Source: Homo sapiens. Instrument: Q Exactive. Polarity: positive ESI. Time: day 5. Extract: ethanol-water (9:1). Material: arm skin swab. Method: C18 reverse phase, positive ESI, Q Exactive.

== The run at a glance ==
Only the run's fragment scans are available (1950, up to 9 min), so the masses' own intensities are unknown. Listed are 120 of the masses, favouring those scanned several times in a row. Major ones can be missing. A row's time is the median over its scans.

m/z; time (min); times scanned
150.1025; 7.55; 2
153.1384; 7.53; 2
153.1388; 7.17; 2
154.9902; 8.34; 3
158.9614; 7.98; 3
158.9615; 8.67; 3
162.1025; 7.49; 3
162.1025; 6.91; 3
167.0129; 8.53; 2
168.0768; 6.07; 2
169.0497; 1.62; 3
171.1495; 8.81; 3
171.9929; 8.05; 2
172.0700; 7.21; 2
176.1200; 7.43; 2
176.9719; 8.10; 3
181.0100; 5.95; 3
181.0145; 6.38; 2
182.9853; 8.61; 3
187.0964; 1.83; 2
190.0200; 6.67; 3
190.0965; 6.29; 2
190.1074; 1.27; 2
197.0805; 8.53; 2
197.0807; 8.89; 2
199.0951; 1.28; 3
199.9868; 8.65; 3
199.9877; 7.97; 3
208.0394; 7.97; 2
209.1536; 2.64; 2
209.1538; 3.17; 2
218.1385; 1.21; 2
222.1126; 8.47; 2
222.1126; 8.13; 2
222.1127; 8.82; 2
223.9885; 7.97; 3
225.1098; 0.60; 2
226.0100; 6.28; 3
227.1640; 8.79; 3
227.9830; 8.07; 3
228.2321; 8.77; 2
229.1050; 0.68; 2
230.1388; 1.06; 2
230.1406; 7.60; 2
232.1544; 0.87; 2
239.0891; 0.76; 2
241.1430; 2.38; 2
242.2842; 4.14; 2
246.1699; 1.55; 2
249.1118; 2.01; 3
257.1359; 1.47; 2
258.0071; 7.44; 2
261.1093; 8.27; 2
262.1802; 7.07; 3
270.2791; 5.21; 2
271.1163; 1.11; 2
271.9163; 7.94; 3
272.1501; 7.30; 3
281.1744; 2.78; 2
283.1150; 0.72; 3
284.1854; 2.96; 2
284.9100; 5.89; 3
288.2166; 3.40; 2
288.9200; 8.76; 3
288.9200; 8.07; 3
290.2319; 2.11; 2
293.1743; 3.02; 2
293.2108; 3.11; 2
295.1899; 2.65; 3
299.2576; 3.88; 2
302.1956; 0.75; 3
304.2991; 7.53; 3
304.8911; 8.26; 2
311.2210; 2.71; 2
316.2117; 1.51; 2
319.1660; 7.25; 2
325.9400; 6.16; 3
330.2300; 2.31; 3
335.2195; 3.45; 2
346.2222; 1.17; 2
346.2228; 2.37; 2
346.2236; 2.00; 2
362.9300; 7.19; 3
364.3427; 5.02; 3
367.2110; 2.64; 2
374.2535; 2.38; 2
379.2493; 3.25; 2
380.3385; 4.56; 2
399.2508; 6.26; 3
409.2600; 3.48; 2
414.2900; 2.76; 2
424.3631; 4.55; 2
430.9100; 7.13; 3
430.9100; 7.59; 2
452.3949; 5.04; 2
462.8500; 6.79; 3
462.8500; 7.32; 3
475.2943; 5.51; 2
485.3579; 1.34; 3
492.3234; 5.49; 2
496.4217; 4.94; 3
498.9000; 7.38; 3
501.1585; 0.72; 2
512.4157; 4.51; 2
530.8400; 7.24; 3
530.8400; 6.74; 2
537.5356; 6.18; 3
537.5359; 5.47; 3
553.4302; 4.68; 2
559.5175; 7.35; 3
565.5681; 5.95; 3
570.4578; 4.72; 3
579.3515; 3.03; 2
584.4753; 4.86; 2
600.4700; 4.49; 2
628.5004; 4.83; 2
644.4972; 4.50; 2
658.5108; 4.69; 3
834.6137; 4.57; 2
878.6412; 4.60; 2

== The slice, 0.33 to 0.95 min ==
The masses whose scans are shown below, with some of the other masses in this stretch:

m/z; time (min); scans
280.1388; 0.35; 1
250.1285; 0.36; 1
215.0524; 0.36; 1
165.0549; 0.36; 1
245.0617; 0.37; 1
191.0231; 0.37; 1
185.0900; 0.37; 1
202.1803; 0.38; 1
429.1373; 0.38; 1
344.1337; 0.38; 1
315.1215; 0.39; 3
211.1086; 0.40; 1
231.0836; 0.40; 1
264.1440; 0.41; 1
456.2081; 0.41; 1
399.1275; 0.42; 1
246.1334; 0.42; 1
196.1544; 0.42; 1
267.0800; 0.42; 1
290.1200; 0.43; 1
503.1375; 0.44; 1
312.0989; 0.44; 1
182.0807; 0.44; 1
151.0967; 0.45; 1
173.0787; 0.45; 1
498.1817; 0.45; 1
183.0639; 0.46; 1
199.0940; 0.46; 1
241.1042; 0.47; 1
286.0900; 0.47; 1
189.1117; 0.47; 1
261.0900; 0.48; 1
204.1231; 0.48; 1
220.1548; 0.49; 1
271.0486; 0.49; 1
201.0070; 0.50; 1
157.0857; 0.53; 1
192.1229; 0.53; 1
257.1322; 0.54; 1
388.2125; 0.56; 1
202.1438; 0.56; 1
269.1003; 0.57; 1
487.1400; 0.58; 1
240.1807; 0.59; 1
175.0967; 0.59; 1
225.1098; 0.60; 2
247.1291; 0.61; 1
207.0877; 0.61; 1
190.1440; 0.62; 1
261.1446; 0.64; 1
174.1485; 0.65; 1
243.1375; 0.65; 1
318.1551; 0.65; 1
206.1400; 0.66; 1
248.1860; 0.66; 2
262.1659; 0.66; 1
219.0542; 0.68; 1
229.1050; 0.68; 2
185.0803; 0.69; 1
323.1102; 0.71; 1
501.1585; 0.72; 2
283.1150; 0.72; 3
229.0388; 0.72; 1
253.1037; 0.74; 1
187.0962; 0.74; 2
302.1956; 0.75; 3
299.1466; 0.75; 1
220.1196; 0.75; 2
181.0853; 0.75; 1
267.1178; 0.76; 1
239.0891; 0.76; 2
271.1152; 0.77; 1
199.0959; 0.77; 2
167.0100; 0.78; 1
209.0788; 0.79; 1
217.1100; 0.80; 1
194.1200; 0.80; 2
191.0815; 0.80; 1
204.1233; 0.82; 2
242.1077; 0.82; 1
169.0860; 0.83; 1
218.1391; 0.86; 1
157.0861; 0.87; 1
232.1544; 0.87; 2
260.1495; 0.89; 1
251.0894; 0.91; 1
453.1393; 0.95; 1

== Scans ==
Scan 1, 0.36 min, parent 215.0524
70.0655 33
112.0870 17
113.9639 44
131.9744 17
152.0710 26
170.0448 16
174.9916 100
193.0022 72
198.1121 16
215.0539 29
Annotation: Unassigned.

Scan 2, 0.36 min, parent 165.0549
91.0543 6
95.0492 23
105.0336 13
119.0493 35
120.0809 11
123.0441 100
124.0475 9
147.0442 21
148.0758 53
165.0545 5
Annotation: Losses from the precursor: H2O to 147.0442, C2H2O to 123.0441, CH2O2 to 119.0493, C2H4O2 to 105.0336. Low-mass fragments fit 91.0543 C7H7+.

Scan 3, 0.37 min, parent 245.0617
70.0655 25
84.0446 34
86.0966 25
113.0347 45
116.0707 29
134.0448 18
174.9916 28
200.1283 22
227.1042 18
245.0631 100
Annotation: No confident match or formula.

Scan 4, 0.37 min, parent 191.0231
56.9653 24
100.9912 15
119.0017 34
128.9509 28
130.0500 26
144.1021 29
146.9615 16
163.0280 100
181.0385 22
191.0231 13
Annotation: Likely calcium adduct ion: CaC5H11O5+. (p = 0.58)

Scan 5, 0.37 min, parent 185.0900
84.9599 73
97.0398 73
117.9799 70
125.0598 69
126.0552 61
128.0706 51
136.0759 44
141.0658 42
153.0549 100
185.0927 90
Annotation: Low-mass fragments fit 141.0658 C6H9N2O2+.

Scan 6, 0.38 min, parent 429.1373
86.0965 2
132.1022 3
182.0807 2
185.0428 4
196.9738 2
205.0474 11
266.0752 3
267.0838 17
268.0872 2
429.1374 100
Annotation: Losses from the precursor: C6H10O5 to 267.0838. Low-mass fragments fit 86.0965 C5H12N+.

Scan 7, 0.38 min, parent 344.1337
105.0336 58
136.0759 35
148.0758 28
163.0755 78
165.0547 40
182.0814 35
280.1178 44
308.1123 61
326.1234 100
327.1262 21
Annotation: C15H22NO8+; most likely C15H21NO8 as [M+H]+. No structure assigned. (p = 0.98). Likely class: Carboxylic acids and derivatives.
Chance of each structure for C15H21NO8 [M+H]+: 0.17 N-(1-deoxy-fructopyranos-1-yl)-tyrosine betaine, O=C(O)C(Cc1ccc(O)cc1)NCC1(O)OCC(O)C(O)C1O | 0.09 N-Fructosyl tyrosine, O=C(O)C(Cc1ccc(O)cc1)NCC1(O)OC(CO)C(O)C1O | 0.74 other
Peak formulas, by exact mass: 326.1234 C15H20NO7+ (loss of H2O) | 308.1123 C15H18NO6+ (loss of 2 H2O) | 280.1178 C14H18NO5+ (loss of CH2O2 + H2O) | 182.0814 C9H12NO3+ | 165.0547 C9H9O3+ | 163.0755 C10H11O2+ | 148.0758 C9H10NO+ | 136.0759 C8H10NO+ | 105.0336 C7H5O+

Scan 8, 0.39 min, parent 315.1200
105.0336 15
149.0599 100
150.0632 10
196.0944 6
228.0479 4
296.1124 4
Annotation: No confident match or formula.

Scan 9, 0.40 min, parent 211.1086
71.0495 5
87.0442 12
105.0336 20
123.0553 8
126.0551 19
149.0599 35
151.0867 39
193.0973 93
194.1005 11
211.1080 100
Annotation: C10H15N2O3+; most likely C10H14N2O3 as [M+H]+. No structure assigned. (p = 0.83).
Peak formulas, by exact mass: 211.1080 C10H15N2O3+ precursor | 193.0973 C10H13N2O2+ (loss of H2O) | 151.0867 C8H11N2O+ (loss of C2H4O2) | 149.0599 C9H9O2+ (loss of CH6N2O) | 126.0551 C6H8NO2+ (loss of C4H7NO) | 123.0553 C6H7N2O+ (loss of C4H8O2) | 105.0336 C7H5O+ | 87.0442 C4H7O2+ | 71.0495 C4H7O+

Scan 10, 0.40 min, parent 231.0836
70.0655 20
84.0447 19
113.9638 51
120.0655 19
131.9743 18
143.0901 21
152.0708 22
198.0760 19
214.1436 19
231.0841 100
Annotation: Low-mass fragments fit 120.0655 C4H10NO3+, 84.0447 C4H6NO+. Commonly read as 84.0447 (glutamate or glutamine fragment), though other structures fit.

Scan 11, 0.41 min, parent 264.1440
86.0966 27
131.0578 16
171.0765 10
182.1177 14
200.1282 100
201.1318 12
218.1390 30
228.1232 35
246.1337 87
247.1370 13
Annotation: Level 3: related to the [M+H]+ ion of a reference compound, CC(C)(C)C(N)C(=O)OCC(=O)C(O)C(O)C(O)CO, with -CH2O (-30.0106 Da). So [M+H]+ of C11H21NO6. Treat the relationship as a lead only.
Peak formulas, by exact mass: 246.1337 C11H20NO5+ (loss of H2O) | 228.1232 C11H18NO4+ (loss of 2 H2O) | 218.1390 C10H20NO4+ (loss of CH2O2) | 200.1282 C10H18NO3+ (loss of CH2O2 + H2O) | 182.1177 C10H16NO2+ | 86.0966 C5H12N+

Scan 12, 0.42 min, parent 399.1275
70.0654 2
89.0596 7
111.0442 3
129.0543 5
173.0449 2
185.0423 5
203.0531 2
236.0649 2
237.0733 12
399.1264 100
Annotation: Losses from the precursor: C6H10O5 to 237.0733. Low-mass fragments fit 89.0596 C4H9O2+, 70.0654 C4H8N+. Commonly read as 89.0596 (polyethylene glycol unit), 70.0654 (proline immonium), though other structures fit.

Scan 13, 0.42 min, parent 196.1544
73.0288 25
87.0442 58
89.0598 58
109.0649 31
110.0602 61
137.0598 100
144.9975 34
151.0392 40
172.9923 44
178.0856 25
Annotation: Best ion formula, uncertain: C8H22NO4+. Some main peaks are unassigned, so the spectrum may be mixed.

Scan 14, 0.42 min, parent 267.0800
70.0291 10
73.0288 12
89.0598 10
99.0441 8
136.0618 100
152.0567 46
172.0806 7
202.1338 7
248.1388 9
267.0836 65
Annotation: Low-mass fragments fit 89.0598 C4H9O2+, 73.0288 C3H5O2+, 70.0291 C3H4NO+.

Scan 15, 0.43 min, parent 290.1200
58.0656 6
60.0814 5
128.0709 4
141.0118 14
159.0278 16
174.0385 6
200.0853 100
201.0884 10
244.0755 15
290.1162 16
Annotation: Low-mass fragments fit 58.0656 C3H8N+. Candidate ion formulas, none certain: C16H20NO2S+, score 0.21.

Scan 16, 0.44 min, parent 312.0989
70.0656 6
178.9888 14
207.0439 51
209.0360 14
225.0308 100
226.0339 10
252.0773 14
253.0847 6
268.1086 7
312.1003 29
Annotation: Losses from the precursor: C2H4O2 to 252.0773. Low-mass fragments fit 70.0656 C4H8N+. Candidate ion formulas, none certain: C16H14N3O4+, score 0.22.

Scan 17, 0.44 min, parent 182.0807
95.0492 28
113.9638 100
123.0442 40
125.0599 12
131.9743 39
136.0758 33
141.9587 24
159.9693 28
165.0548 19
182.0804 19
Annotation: The ion is C9H12NO3+. Some main peaks are unassigned, so the spectrum may be mixed.

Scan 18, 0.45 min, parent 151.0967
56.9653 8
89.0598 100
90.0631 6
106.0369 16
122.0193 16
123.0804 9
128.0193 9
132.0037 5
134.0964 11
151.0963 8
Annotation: C6H15O4+; most likely C6H14O4 as [M+H]+. No structure assigned. This scan alone may not settle the call. (p = 0.84).
Chance of each structure for C6H14O4 [M+H]+: 0.42 Triethylene glycol, OCCOCCOCCO | 0.03 1-[2-(2-hydroxyethoxy)ethoxy]ethanol, CC(O)OCCOCCO | 0.55 other
Peak formulas, by exact mass: 151.0963 C6H15O4+ precursor | 89.0598 C4H9O2+ (loss of C2H6O2)

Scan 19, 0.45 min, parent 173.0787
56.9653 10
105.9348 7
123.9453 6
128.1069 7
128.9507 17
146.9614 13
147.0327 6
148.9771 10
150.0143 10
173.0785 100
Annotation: Elutes with scan 18, and the two masses fit one molecule, C6H14O4, as [M+H]+ there and [M+Na]+ here. Going by this scan only: Not annotated.

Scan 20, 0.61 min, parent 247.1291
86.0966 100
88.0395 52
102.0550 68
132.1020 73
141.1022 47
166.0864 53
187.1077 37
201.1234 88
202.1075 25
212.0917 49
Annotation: [M+H]+ of C10H18N2O5. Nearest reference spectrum aspartylleucine, CC(C)CC(NC(=O)C(N)CC(=O)O)C(=O)O; the fit is partial, so an isomer is as likely.
Peak formulas, by exact mass: 212.0917 C10H14NO4+ (loss of H2O + NH3) | 201.1234 C9H17N2O3+ (loss of CH2O2) | 187.1077 C8H15N2O3+ (loss of C2H4O2) | 166.0864 C9H12NO2+ | 141.1022 C7H13N2O+ | 132.1020 C6H14NO2+ | 88.0395 C3H6NO2+ | 86.0966 C5H12N+

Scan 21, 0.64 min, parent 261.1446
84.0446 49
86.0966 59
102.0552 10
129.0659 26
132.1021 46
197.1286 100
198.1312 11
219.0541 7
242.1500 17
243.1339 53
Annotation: C11H21N2O5+; most likely C11H20N2O5 as [M+H]+. No structure assigned. (p = 0.98).
Chance of each structure for C11H20N2O5 [M+H]+: 0.43 glutamylisoleucine, CCC(C)C(NC(=O)C(N)CCC(=O)O)C(=O)O | 0.03 Glu-Leu, CC(C)CC(NC(=O)C(N)CCC(=O)O)C(=O)O | 0.03 gamma-Glu-Ile, CCC(C)C(NC(=O)CCC(N)C(=O)O)C(=O)O | 0.51 other
Peak formulas, by exact mass: 243.1339 C11H19N2O4+ (loss of H2O) | 197.1286 C10H17N2O2+ (loss of CH2O2 + H2O) | 132.1021 C6H14NO2+ | 129.0659 C5H9N2O2+ | 102.0552 C4H8NO2+ | 86.0966 C5H12N+ | 84.0446 C4H6NO+

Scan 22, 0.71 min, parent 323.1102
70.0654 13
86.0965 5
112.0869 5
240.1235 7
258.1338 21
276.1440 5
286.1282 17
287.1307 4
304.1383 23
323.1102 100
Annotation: Low-mass fragments fit 86.0965 C5H12N+, 70.0654 C4H8N+. Commonly read as 86.0965 (leucine or isoleucine immonium), 70.0654 (proline immonium), though other structures fit.

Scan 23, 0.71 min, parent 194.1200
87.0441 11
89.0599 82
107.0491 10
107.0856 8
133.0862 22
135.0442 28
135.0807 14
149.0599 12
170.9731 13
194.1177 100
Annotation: C11H16NO2+; most likely C11H15NO2 as [M+H]+. No structure assigned. (p = 0.83).
Peak formulas, by exact mass: 194.1177 C11H16NO2+ precursor | 149.0599 C9H9O2+ (loss of C2H7N) | 135.0807 C9H11O+ (loss of C2H5NO) | 135.0442 C8H7O2+ (loss of C3H9N) | 107.0856 C8H11+ (loss of C3H5NO2) | 107.0491 C7H7O+ (loss of C4H9NO) | 87.0441 C4H7O2+

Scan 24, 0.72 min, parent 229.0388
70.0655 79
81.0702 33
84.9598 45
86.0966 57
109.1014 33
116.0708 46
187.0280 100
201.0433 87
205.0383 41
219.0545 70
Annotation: Likely calcium adduct ion: CaC9H12NO2Na+. (p = 0.56)

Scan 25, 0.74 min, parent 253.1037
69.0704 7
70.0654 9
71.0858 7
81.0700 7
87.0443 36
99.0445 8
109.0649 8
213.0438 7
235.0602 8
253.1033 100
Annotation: Low-mass fragments fit 99.0445 C5H7O2+, 87.0443 C4H7O2+, 81.0700 C6H9+, 71.0858 C5H11+, 69.0704 C5H9+. Candidate ion formulas, none certain: C8H17N2O7+, score 0.11.

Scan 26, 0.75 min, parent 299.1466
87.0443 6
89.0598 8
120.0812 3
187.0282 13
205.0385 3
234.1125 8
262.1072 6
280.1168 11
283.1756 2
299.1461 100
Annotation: Low-mass fragments fit 120.0812 C8H10N+, 89.0598 C4H9O2+, 87.0443 C4H7O2+. Commonly read as 120.0812 (phenylalanine immonium), 89.0598 (polyethylene glycol unit), though other structures fit.

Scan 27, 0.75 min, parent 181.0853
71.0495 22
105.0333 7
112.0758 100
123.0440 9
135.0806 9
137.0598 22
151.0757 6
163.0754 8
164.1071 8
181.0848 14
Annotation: The ion is C10H13O3+. This scan alone may not settle the call. Some main peaks are unassigned, so the spectrum may be mixed.

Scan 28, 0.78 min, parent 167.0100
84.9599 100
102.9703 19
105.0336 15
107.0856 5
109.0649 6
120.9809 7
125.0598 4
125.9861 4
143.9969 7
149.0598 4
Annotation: Likely calcium adduct ion: CaC3H8N2O2Na+. (p = 0.86)

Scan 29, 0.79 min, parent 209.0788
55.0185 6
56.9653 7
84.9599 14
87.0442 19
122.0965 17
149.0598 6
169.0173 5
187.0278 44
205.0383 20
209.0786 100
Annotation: The ion is C9H14NaO4+. Another ion of the same compound would help confirm this.

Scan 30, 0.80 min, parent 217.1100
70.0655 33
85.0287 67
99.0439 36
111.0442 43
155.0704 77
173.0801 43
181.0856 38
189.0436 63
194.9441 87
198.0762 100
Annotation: Low-mass fragments fit 70.0655 C4H8N+. Commonly read as 70.0655 (proline immonium), though other structures fit.

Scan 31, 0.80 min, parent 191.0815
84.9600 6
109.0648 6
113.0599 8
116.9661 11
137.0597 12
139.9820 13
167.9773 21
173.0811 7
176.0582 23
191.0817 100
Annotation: C10H11N2O2+; most likely C10H10N2O2 as [M+H]+. No structure assigned.

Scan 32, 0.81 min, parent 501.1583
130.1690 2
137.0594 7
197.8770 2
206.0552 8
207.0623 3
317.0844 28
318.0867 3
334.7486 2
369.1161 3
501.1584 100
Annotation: [M+Na]+ of C20H30O13; a weak lead is COc1cc(OC)c(OC2OC(COC3OCC(O)(CO)C3O)C(O)C(O)C2O)c(OC)c1 or something close to it. (p = 0.51).
Peak formulas, by exact mass: 501.1584 C20H30NaO13+ precursor | 369.1161 C15H22NaO9+ | 317.0844 C11H18NaO9+ | 207.0623 C9H12NaO4+ | 206.0552 C9H11NaO4+• | 137.0594 C8H9O2+

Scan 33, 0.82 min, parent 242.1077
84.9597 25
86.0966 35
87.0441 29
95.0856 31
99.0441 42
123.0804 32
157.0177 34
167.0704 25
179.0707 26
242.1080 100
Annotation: Low-mass fragments fit 86.0966 C5H12N+. Commonly read as 86.0966 (leucine or isoleucine immonium), though other structures fit.

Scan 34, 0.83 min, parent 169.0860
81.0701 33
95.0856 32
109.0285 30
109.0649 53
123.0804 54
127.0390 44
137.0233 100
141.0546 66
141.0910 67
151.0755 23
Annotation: The ion is C9H13O3+. (p = 1.00).
Peak formulas, by exact mass: 151.0755 C9H11O2+ (loss of H2O) | 141.0910 C8H13O2+ (loss of CO) | 141.0546 C7H9O3+ (loss of C2H4) | 127.0390 C6H7O3+ (loss of C3H6) | 123.0804 C8H11O+ (loss of CH2O2) | 109.0649 C7H9O+ (loss of C2H4O2) | 109.0285 C6H5O2+ (loss of C3H8O) | 95.0856 C7H11+ (loss of C2H2O3) | 81.0701 C6H9+ (loss of C3H4O3)

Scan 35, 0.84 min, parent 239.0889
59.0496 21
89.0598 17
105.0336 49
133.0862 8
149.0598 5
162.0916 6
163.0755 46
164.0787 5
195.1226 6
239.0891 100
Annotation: Best ion formula, uncertain: C10H16NaO5+. This scan alone may not settle the call. (p = 0.80).
Peak formulas, by exact mass: 239.0891 C10H16NaO5+ precursor | 163.0755 C10H11O2+ | 149.0598 C9H9O2+ | 133.0862 C6H13O3+ | 105.0336 C7H5O+ | 89.0598 C4H9O2+ | 59.0496 C3H7O+

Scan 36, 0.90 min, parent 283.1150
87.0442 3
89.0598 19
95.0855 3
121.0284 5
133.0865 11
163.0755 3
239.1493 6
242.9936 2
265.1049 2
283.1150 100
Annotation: Best ion formula, uncertain: C12H20NaO6+. This scan alone may not settle the call. (p = 0.82).
Peak formulas, by exact mass: 283.1150 C12H20NaO6+ precursor | 265.1049 C12H18NaO5+ (loss of H2O) | 163.0755 C10H11O2+ | 133.0865 C6H13O3+ | 121.0284 C7H5O2+ | 95.0855 C7H11+ | 89.0598 C4H9O2+ | 87.0442 C4H7O2+

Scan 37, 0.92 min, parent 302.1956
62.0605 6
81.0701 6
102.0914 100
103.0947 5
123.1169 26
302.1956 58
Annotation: [M+H]+ of C15H27NO5; best candidate, uncertain: CC1(C)CC(OC(=O)CCC(=O)O)CC(C)(C)N1CCO. (p = 0.66).
Chance of each structure for C15H27NO5 [M+H]+: 0.66 CC1(C)CC(OC(=O)CCC(=O)O)CC(C)(C)N1CCO | 0.05 CC1(C)CC(O)CC(C)(C)N1CCOC(=O)CCC(=O)O | 0.04 CCON1C(C)(C)CC(OC(=O)CCC(=O)O)CC1(C)C | 0.03 CC(O)N1C(C)(C)CC(OC(=O)CCC(=O)O)CC1(C)C | 0.22 other
Peak formulas, by exact mass: 302.1956 C15H28NO5+ precursor | 123.1169 C9H15+ | 102.0914 C5H12NO+ | 81.0701 C6H9+ | 62.0605 C2H8NO+

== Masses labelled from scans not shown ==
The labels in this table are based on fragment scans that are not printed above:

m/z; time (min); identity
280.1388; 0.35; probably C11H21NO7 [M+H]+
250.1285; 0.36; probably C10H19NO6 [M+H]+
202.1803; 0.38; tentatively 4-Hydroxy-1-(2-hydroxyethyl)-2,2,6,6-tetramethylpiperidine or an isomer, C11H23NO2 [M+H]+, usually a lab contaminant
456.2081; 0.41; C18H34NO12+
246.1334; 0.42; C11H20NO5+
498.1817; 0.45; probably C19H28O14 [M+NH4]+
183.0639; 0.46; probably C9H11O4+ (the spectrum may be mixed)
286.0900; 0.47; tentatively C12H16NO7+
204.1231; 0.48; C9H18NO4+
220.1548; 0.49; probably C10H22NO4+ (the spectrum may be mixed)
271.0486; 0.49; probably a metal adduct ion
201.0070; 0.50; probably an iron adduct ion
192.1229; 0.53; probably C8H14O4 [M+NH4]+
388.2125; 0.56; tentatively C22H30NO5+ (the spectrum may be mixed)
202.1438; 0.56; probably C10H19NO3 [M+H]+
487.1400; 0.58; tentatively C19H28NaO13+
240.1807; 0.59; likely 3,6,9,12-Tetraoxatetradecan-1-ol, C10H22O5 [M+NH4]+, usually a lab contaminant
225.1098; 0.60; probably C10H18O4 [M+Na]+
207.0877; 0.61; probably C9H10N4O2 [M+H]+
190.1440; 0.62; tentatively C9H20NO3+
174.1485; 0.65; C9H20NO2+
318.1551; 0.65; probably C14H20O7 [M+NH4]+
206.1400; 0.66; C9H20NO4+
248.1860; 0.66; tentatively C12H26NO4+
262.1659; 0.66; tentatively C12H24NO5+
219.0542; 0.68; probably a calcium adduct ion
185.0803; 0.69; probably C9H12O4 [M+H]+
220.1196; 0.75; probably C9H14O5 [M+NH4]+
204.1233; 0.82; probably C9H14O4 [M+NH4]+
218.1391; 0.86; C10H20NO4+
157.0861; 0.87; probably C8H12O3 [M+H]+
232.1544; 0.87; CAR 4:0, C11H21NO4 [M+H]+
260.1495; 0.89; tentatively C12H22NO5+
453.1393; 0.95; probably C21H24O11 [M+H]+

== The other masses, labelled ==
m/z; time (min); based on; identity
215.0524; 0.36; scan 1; unassigned
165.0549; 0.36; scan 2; unassigned
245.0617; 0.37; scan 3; unassigned
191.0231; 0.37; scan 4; probably a calcium adduct ion
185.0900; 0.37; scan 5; unassigned
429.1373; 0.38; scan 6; unassigned
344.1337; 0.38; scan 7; probably C15H21NO8 [M+H]+
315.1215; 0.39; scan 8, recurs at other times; unassigned (perhaps background, or a peak's tail)
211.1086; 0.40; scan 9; probably C10H14N2O3 [M+H]+
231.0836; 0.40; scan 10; unassigned
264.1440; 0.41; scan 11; probably C11H21NO6 [M+H]+
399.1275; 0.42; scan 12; unassigned
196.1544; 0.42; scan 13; tentatively C8H22NO4+ (the spectrum may be mixed)
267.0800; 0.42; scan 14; unassigned
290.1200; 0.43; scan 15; unassigned
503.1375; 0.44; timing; probably [M+Na]+ of the molecule that gives 498.1817 (C19H28O14)
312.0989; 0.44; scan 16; unassigned
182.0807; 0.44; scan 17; probably C9H12NO3+ (the spectrum may be mixed)
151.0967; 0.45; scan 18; probably C6H14O4 [M+H]+
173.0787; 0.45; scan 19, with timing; probably [M+Na]+ of the molecule that gives 151.0967 (C6H14O4)
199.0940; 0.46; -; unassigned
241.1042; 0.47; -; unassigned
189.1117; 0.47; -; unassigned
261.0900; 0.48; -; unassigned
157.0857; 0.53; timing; probably [M+H-H2O]+ of the molecule that gives 192.1229 (C8H14O4)
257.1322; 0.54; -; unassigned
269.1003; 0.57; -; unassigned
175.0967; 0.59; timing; probably [M+H]+ of the molecule that gives 192.1229 (C8H14O4)
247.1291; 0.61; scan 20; tentatively aspartylleucine or an isomer, C10H18N2O5 [M+H]+
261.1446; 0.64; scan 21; probably C11H20N2O5 [M+H]+
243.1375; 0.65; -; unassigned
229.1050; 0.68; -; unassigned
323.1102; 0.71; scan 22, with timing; probably [M+Na]+ of the molecule that gives 318.1551 (C14H20O7)
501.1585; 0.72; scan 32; tentatively COc1cc(OC)c(OC2OC(COC3OCC(O)(CO)C3O)C(O)C(O)C2O)c(OC)c1 or an isomer, C20H30O13 [M+Na]+
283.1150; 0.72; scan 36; tentatively C12H20NaO6+
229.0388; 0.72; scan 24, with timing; probably [M+K]+ of the molecule that gives 191.0815 (C10H10N2O2)
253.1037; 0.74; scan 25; unassigned
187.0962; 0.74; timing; probably [M+H]+ of the molecule that gives 204.1233 (C9H14O4)
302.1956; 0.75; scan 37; tentatively CC1(C)CC(OC(=O)CCC(=O)O)CC(C)(C)N1CCO, C15H27NO5 [M+H]+, usually a lab contaminant
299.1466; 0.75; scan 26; unassigned
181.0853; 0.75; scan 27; probably C10H13O3+ (the spectrum may be mixed)
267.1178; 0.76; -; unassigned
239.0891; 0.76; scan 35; tentatively C10H16NaO5+
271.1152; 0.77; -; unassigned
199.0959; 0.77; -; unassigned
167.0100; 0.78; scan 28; probably a calcium adduct ion
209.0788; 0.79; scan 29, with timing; probably [M+Na]+ of the molecule that gives 204.1233 (C9H14O4)
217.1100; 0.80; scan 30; unassigned
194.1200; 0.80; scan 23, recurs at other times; probably C11H15NO2 [M+H]+ (perhaps background, or a peak's tail)
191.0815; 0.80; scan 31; probably C10H10N2O2 [M+H]+
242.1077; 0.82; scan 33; unassigned
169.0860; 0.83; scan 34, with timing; probably [M+H-H2O]+ of the molecule that gives 204.1233 (C9H14O4)
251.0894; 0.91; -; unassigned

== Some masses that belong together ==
- At 0.45 min, 2 masses probably come from one molecule, C6H14O4: 151.0967 [M+H]+ and 173.0787 [M+Na]+.
- At 0.45 min, 2 masses probably come from one molecule, C19H28O14: 498.1817 [M+NH4]+ and 503.1375 [M+Na]+.
- At 0.53 min, 3 masses probably come from one molecule, C8H14O4: 192.1229 [M+NH4]+, 175.0967 [M+H]+ and 157.0857 [M+H-H2O]+.
- At 0.65 min, 2 masses probably come from one molecule, C14H20O7: 318.1551 [M+NH4]+ and 323.1102 [M+Na]+.
- At 0.80 min, 2 masses probably come from one molecule, C10H10N2O2: 191.0815 [M+H]+ and 229.0388 [M+K]+.
- At 0.82 min, 4 masses probably come from one molecule, C9H14O4: 204.1233 [M+NH4]+, 187.0962 [M+H]+, 209.0788 [M+Na]+ and 169.0860 [M+H-H2O]+.